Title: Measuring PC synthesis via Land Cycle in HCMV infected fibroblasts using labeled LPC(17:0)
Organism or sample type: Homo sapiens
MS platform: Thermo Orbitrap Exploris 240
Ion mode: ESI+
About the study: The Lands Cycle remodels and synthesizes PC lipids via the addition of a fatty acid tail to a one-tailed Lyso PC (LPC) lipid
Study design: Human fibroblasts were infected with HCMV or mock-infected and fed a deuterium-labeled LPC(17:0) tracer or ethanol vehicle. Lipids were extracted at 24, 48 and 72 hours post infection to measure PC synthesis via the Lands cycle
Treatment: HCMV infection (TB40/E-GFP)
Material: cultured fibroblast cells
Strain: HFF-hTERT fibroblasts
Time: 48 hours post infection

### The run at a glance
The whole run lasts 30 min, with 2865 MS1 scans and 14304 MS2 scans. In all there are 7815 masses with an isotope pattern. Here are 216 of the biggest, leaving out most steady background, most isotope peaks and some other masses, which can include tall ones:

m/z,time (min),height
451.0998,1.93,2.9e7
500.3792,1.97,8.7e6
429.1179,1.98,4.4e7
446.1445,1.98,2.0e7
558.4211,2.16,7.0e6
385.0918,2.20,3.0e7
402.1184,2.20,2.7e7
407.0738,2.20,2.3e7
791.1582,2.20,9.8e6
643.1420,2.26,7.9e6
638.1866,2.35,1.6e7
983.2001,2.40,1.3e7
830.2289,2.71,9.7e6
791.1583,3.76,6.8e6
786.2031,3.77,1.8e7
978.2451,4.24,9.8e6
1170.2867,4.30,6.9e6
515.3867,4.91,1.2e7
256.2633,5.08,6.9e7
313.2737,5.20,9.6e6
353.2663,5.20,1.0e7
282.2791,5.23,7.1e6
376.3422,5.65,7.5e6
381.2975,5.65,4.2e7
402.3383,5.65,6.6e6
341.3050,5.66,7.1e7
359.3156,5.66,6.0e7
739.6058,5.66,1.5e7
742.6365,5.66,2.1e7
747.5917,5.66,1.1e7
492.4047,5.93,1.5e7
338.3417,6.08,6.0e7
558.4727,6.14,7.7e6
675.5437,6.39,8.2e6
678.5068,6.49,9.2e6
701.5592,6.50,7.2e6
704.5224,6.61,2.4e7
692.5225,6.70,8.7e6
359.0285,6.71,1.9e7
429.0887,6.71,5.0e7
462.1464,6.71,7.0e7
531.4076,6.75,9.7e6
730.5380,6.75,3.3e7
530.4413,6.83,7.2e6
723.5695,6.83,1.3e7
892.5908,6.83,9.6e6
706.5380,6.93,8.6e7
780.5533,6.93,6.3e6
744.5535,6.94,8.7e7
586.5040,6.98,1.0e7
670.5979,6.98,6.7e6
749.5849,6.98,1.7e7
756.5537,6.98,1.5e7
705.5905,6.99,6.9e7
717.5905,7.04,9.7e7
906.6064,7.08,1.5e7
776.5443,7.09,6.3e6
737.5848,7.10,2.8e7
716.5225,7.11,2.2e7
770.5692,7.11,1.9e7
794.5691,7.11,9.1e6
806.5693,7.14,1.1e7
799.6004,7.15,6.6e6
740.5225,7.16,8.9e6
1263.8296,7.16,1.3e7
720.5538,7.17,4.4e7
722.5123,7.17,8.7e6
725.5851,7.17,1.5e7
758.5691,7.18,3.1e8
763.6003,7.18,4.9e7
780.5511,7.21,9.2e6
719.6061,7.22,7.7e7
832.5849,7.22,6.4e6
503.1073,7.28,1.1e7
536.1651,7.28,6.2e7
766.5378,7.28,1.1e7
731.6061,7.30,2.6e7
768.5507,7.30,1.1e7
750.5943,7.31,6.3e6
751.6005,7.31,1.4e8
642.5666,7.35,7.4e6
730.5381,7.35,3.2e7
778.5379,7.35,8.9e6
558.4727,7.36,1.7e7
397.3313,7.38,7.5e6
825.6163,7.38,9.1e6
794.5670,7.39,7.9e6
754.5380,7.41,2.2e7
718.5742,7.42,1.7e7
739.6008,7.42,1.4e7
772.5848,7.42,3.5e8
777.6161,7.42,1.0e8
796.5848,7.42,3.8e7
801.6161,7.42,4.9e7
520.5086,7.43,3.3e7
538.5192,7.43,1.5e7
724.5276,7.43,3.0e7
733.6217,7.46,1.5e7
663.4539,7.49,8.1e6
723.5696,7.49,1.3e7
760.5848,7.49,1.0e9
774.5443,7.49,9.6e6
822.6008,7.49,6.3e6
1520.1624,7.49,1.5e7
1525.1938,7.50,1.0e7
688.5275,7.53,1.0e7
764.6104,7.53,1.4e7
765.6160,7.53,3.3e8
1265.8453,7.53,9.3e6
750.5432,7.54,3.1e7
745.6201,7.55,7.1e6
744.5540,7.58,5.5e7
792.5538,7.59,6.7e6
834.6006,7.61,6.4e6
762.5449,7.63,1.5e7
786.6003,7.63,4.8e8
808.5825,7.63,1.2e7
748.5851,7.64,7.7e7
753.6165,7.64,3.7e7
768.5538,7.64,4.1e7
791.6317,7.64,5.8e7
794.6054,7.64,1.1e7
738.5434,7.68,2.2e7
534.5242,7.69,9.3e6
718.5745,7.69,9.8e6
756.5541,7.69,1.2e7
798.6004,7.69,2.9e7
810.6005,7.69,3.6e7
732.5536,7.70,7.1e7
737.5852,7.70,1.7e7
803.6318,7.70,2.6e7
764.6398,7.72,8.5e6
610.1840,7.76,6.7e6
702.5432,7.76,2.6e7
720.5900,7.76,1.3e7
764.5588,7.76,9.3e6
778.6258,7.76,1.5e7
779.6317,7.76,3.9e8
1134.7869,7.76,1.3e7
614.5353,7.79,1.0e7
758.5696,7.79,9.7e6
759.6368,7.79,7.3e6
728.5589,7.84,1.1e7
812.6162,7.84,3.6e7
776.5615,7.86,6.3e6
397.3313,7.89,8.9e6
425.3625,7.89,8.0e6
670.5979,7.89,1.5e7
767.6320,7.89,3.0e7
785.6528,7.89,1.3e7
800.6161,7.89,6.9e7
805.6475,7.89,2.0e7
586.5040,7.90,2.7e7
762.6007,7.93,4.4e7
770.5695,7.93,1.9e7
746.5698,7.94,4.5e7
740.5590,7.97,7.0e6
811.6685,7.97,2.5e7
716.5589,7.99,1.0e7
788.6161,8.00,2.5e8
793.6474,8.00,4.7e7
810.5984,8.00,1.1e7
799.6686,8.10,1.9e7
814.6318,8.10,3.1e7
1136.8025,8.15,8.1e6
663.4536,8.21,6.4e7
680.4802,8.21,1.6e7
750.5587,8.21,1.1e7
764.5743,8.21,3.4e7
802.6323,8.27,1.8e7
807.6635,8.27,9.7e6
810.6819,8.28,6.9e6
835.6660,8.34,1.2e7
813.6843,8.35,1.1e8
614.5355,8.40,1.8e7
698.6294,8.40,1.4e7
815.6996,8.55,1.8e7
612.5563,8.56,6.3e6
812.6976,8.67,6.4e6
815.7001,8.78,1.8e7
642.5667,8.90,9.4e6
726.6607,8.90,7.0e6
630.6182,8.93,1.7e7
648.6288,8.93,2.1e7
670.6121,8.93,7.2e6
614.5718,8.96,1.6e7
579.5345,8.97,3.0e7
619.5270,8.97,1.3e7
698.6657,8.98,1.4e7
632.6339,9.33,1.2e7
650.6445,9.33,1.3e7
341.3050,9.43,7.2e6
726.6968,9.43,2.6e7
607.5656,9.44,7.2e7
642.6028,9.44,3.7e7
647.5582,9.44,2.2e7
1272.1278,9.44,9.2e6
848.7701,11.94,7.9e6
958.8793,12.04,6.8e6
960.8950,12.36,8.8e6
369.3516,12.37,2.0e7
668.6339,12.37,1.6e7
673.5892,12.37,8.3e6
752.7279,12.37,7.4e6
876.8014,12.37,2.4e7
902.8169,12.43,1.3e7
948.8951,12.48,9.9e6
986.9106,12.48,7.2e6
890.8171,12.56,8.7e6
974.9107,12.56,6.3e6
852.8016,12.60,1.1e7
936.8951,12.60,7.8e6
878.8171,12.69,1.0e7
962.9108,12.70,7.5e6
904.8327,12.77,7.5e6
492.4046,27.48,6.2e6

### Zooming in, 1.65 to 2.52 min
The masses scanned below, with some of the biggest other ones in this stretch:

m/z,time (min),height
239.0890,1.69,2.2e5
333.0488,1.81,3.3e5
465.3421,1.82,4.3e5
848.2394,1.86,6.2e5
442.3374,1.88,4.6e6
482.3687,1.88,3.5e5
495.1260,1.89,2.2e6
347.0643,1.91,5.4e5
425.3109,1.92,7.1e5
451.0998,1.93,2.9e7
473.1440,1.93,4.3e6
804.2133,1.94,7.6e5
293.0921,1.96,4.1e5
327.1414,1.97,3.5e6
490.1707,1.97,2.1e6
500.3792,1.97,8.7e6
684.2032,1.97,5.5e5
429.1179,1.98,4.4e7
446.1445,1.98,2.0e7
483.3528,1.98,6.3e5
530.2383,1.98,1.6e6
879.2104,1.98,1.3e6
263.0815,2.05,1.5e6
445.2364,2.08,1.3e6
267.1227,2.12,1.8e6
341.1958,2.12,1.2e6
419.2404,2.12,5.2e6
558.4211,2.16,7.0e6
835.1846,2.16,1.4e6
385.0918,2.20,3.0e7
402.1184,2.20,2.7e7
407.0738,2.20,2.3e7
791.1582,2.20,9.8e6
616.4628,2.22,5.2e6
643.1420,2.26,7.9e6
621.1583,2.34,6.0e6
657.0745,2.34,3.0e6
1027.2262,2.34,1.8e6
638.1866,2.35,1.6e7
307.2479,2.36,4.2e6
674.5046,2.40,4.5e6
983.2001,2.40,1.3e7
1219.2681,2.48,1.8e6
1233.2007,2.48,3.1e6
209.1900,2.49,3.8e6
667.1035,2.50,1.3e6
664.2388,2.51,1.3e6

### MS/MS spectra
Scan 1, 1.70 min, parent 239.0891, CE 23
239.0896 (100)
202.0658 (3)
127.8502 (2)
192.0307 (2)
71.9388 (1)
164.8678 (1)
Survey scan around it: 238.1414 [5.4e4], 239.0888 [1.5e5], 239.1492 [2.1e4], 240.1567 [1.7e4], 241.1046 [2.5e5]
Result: Ion formula probably C10H16NaO5+. Another ion of the same compound would help confirm this.

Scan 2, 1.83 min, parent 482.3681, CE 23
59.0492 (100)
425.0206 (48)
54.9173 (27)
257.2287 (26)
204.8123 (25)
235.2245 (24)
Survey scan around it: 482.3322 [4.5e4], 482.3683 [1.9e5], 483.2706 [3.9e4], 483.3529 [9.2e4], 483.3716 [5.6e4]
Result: Ion formula probably C24H52NO8+. Another ion of the same compound would help confirm this.

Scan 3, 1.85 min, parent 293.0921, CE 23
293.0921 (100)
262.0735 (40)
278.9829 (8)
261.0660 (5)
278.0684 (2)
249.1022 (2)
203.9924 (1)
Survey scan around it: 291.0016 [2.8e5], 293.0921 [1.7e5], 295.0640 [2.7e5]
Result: Ion C17H13N2O3+, likely [M+H]+ of C17H12N2O3; structure open.
Peak formulas, by exact mass:
- 293.0921 = C17H13N2O3+ (precursor)
- 262.0735 = C16H10N2O2+•
- 261.0660 = C16H9N2O2+ (loss of CH4O)
- 249.1022 = C16H13N2O+ (loss of CO2)
Structure candidates for C17H12N2O3 [M+H]+, most likely first:
- COn1c(O)c(C2=Nc3ccccc3C2=O)c2ccccc21 (in silico): 14%
- COn1c(O)c(C2=c3ccccc3=NC2=O)c2ccccc21 (in silico): 8%
- not listed: 78%

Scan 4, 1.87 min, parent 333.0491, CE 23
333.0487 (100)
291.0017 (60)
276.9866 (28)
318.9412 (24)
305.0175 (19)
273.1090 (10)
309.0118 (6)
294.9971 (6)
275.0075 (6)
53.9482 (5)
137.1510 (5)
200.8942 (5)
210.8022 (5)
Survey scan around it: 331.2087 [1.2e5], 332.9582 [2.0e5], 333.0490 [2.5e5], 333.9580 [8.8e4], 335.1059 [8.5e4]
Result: Precursor loses C2H4 to 305.0175, C3H6 to 291.0017, C4H8 to 276.9866. No confident formula. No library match.

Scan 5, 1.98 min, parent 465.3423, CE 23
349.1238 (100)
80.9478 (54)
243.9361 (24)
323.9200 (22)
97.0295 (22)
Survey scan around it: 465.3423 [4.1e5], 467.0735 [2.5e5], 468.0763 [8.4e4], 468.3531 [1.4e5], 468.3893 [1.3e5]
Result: Ion formula C24H49O8+; adduct and structure open. Another ion of the same compound would help confirm this. Some main peaks are unassigned, so the spectrum may be mixed.

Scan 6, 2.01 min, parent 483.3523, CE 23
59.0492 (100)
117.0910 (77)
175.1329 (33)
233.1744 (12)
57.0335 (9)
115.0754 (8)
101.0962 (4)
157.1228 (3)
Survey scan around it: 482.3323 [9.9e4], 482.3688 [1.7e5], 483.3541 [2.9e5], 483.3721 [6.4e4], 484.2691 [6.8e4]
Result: [M+H]+ of PPG (8) (C24H50O9); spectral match. CC(O)COC(C)COC(C)COC(C)COC(C)COC(C)COC(C)COC(C)CO Stereochemistry is not determined. (Organic oxygen compounds / Organooxygen compounds).
Peak formulas, by exact mass:
- 233.1744 = C12H25O4+
- 175.1329 = C9H19O3+
- 117.0910 = C6H13O2+
- 115.0754 = C6H11O2+
- 101.0962 = C6H13O+
- 59.0492 = C3H7O+
- 57.0335 = C3H5O+

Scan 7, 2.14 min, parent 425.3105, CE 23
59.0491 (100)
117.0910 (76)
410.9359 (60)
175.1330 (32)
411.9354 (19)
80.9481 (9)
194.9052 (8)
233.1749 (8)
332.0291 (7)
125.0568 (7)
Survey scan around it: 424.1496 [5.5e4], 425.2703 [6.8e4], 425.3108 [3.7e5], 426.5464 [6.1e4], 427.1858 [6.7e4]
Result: Likely PPG (7), CC(O)COC(C)COC(C)COC(C)COC(C)COC(C)COC(C)CO (C21H44O8, [M+H]+). Likely class: Organooxygen compounds.
Peak formulas, by exact mass:
- 233.1749 = C12H25O4+
- 175.1330 = C9H19O3+
- 117.0910 = C6H13O2+
- 59.0491 = C3H7O+
Structure candidates for C21H44O8 [M+H]+, most likely first:
- PPG (7), CC(O)COC(C)COC(C)COC(C)COC(C)COC(C)COC(C)CO: 76%
- not listed: 24%

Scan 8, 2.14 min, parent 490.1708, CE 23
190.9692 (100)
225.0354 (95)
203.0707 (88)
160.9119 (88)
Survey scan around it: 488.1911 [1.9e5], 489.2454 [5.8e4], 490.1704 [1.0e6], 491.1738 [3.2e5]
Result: Ion formula probably C24H28NO10+. Another ion of the same compound would help confirm this.
Peak formulas, by exact mass:
- 203.0707 = C12H11O3+
- 190.9692 = C4HNO8+•

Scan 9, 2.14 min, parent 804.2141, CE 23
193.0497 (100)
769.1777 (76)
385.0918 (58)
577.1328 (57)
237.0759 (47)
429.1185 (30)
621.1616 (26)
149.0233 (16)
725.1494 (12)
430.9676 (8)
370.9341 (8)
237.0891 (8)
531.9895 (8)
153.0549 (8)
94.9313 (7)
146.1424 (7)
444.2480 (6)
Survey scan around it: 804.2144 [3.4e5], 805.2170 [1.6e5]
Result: Ion C40H38NO17+, likely [M+NH4]+ of C40H34O17; structure open.
Peak formulas, by exact mass:
- 769.1777 = C40H33O16+ (loss of H2O + NH3)
- 725.1494 = C38H29O15+
- 621.1616 = C32H29O13+
- 577.1328 = C30H25O12+
- 429.1185 = C22H21O9+
- 385.0918 = C20H17O8+
- 237.0759 = C12H13O5+
- 193.0497 = C10H9O4+
- 153.0549 = C8H9O3+
- 149.0233 = C8H5O3+
Structure candidates for C40H34O17 [M+NH4]+, most likely first:
- O=C(O)c1ccc(C(=O)OCCOC(=O)c2ccc(C(=O)OCCOC(=O)c3ccc(C(=O)OCCOC(=O)c4ccc(C(=O)OCCO)cc4)cc3)cc2)cc1: 45%
- not listed: 55%

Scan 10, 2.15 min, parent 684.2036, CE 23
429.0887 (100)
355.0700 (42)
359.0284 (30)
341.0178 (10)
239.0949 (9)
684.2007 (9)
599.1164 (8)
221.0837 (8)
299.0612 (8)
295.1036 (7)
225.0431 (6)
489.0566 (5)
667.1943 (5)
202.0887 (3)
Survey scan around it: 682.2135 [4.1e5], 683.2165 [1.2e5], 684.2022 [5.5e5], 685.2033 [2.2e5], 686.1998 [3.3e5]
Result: Likely siloxane background ion.

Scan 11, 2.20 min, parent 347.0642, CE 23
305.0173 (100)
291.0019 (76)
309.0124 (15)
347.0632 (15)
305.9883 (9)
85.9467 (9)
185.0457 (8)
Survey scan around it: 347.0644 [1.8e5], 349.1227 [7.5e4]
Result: Precursor loses C3H6 to 305.0173, C4H8 to 291.0019. Tentative formulas, best first: C18H20BrO2+, score 0.19. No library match.

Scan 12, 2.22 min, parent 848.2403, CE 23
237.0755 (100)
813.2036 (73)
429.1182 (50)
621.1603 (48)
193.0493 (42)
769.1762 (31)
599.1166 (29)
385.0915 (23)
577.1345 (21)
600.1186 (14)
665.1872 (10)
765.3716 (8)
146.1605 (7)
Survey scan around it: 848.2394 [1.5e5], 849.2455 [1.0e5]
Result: Ion C42H42NO18+, likely [M+NH4]+ of C42H38O18; structure open.
Peak formulas, by exact mass:
- 813.2036 = C42H37O17+ (loss of H2O + NH3)
- 769.1762 = C40H33O16+
- 665.1872 = C34H33O14+
- 621.1603 = C32H29O13+
- 599.1166 = C32H23O12+
- 577.1345 = C30H25O12+
- 429.1182 = C22H21O9+
- 385.0915 = C20H17O8+
- 237.0755 = C12H13O5+
- 193.0493 = C10H9O4+
Structure candidates for C42H38O18 [M+NH4]+, most likely first:
- O=C(OCCO)c1ccc(C(=O)OCCOC(=O)c2ccc(C(=O)OCCOC(=O)c3ccc(C(=O)OCCOC(=O)c4ccc(C(=O)OCCO)cc4)cc3)cc2)cc1: 48%
- not listed: 52%

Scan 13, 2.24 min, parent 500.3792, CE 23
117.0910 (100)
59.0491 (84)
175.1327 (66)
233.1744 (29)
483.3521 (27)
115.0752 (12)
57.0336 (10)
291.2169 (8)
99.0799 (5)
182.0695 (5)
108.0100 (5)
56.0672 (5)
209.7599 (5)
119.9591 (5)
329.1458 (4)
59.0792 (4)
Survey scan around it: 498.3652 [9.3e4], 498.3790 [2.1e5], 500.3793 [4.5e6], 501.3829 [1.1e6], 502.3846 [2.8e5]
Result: This mass peaks at the same time as that of scan 6, and the two masses fit one molecule, C24H50O9, as [M+H]+ there and [M+NH4]+ here. Likely PPG (8), CC(O)COC(C)COC(C)COC(C)COC(C)COC(C)COC(C)COC(C)CO (C24H50O9, [M+NH4]+). Likely class: Organooxygen compounds.
Peak formulas, by exact mass:
- 483.3521 = C24H51O9+ (loss of NH3)
- 233.1744 = C12H25O4+
- 175.1327 = C9H19O3+
- 117.0910 = C6H13O2+
- 115.0752 = C6H11O2+
- 99.0799 = C6H11O+
- 59.0491 = C3H7O+
- 57.0336 = C3H5O+
Structure candidates for C24H50O9 [M+NH4]+, most likely first:
- PPG (8), CC(O)COC(C)COC(C)COC(C)COC(C)COC(C)COC(C)COC(C)CO: 70%
- CC(O)COC(C)COC(C)COC(C)COCC(C)OCC(C)OCC(C)OCC(C)O: 6%
- not listed: 24%

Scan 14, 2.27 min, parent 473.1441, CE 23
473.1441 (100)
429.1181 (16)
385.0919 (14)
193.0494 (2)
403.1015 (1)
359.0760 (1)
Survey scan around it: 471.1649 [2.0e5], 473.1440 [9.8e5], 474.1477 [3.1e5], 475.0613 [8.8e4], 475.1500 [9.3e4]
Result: [M+H]+ of C24H24O10; a weak lead is O=C1OCCOCCOC(=O)c2cccc(c2)C(=O)OCCOCCOC(=O)c2cccc1c2 or something close to it.
Peak formulas, by exact mass:
- 473.1441 = C24H25O10+ (precursor)
- 429.1181 = C22H21O9+ (loss of C2H4O)
- 403.1015 = C20H19O9+ (loss of C4H6O)
- 385.0919 = C20H17O8+ (loss of C4H8O2)
- 359.0760 = C18H15O8+
- 193.0494 = C10H9O4+

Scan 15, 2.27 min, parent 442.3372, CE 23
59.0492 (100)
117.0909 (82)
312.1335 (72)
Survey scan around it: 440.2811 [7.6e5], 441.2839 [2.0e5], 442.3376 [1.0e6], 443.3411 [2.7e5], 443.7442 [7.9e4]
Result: Tentatively PPG (7), CC(O)COC(C)COC(C)COC(C)COC(C)COC(C)COC(C)CO (C21H44O8, [M+NH4]+).
Peak formulas, by exact mass:
- 117.0909 = C6H13O2+
- 59.0492 = C3H7O+
Structure candidates for C21H44O8 [M+NH4]+, most likely first:
- PPG (7), CC(O)COC(C)COC(C)COC(C)COC(C)COC(C)COC(C)CO: 59%
- not listed: 41%

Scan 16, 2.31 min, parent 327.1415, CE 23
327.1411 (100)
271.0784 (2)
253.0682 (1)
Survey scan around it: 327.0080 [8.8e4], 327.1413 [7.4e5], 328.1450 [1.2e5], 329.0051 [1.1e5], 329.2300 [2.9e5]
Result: Ion formula probably C14H24NaO7+.
Peak formulas, by exact mass:
- 327.1411 = C14H24NaO7+ (precursor)
- 271.0784 = C10H16NaO7+ (loss of C4H8)
- 253.0682 = C10H14NaO6+ (loss of C4H10O)

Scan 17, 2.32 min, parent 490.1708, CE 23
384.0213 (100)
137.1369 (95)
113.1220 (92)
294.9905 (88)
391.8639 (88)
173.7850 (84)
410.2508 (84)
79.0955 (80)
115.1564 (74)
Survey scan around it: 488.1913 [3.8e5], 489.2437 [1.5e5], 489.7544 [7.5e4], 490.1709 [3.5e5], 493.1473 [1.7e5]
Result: Ion formula probably C24H28NO10+. Another ion of the same compound would help confirm this. Some main peaks are unassigned, so the spectrum may be mixed.

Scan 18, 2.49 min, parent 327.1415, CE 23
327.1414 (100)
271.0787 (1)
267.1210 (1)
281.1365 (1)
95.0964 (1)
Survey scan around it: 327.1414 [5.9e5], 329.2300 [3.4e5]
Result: Ion formula probably C14H24NaO7+.
Peak formulas, by exact mass:
- 327.1414 = C14H24NaO7+ (precursor)
- 281.1365 = C13H22NaO5+ (loss of CH2O2)
- 271.0787 = C10H16NaO7+ (loss of C4H8)
- 267.1210 = C12H20NaO5+ (loss of C2H4O2)

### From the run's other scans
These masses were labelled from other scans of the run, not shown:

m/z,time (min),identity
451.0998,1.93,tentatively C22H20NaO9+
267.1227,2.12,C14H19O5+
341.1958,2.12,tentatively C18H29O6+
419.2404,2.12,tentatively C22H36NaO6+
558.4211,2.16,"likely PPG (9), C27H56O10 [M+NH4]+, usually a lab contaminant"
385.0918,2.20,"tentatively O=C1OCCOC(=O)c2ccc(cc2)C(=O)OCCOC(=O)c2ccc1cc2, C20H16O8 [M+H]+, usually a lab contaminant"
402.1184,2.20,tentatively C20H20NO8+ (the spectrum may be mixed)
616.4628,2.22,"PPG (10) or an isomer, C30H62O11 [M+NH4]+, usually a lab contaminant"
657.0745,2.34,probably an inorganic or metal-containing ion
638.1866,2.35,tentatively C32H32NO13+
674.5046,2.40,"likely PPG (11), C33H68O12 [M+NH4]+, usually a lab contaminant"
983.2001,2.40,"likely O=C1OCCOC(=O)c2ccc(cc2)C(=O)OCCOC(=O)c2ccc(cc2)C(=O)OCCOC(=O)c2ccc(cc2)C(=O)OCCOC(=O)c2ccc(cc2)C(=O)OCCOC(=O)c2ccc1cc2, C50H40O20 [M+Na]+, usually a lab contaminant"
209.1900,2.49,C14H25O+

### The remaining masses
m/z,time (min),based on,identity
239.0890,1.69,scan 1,tentatively C10H16NaO5+
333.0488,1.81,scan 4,unknown
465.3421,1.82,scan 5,probably C24H49O8+ (the spectrum may be mixed)
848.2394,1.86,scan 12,probably C42H38O18 [M+NH4]+
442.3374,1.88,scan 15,"tentatively PPG (7), C21H44O8 [M+NH4]+, usually a lab contaminant"
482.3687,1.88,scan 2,tentatively C24H52NO8+
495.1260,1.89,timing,"probably [M+Na]+ of the molecule that gives 473.1440 (C24H24O10), usually a lab contaminant"
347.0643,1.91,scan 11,unknown
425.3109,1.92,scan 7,"likely PPG (7), C21H44O8 [M+H]+, usually a lab contaminant"
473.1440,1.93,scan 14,"tentatively O=C1OCCOCCOC(=O)c2cccc(c2)C(=O)OCCOCCOC(=O)c2cccc1c2 or an isomer, C24H24O10 [M+H]+, usually a lab contaminant"
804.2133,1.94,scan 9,probably C40H34O17 [M+NH4]+
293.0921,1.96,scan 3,probably C17H12N2O3 [M+H]+
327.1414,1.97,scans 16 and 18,tentatively C14H24NaO7+
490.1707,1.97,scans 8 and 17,tentatively C24H28NO10+
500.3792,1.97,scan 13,"likely PPG (8), C24H50O9 [M+NH4]+, usually a lab contaminant"
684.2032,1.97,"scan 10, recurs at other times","probably a siloxane background ion (perhaps background, or a peak's tail)"
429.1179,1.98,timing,probably [M+H]+ of the molecule that gives 451.0998 (tentatively C22H20O9)
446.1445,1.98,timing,probably [M+NH4]+ of the molecule that gives 451.0998 (tentatively C22H20O9)
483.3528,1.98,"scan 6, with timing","probably [M+H]+ of the molecule that gives 500.3792 (likely PPG (8)), usually a lab contaminant"
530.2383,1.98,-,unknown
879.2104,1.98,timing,probably [2M+Na]+ of the molecule that gives 451.0998 (tentatively C22H20O9)
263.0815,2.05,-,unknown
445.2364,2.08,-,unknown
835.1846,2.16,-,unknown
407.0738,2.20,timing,"probably [M+Na]+ of the molecule that gives 385.0918 (C20H16O8), usually a lab contaminant"
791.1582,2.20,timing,"probably [2M+Na]+ of the molecule that gives 385.0918 (C20H16O8), usually a lab contaminant"
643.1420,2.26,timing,probably [M+Na]+ of the molecule that gives 638.1866 (tentatively C32H28O13)
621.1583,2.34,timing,probably [M+H]+ of the molecule that gives 638.1866 (tentatively C32H28O13)
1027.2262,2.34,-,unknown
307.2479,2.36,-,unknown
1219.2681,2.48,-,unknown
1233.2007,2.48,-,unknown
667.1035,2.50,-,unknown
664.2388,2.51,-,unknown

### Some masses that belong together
- At 1.93 min, 2 masses probably come from one molecule, tentatively O=C1OCCOCCOC(=O)c2cccc(c2)C(=O)OCCOCCOC(=O)c2cccc1c2 or an isomer (C24H24O10), usually a lab contaminant: 473.1440 [M+H]+ and 495.1260 [M+Na]+.
- At 1.93 min, 4 masses probably come from one molecule, C22H20O9: 451.0998 [M+Na]+, 429.1179 [M+H]+, 446.1445 [M+NH4]+ and 879.2104 [2M+Na]+.
- At 1.97 min, 2 masses probably come from one molecule, likely PPG (8) (C24H50O9), usually a lab contaminant: 500.3792 [M+NH4]+ and 483.3528 [M+H]+.
- At 2.20 min, 3 masses probably come from one molecule, tentatively O=C1OCCOC(=O)c2ccc(cc2)C(=O)OCCOC(=O)c2ccc1cc2 (C20H16O8), usually a lab contaminant: 385.0918 [M+H]+, 407.0738 [M+Na]+ and 791.1582 [2M+Na]+.
- At 2.35 min, 3 masses probably come from one molecule, C32H28O13: 638.1866 [M+NH4]+, 621.1583 [M+H]+ and 643.1420 [M+Na]+.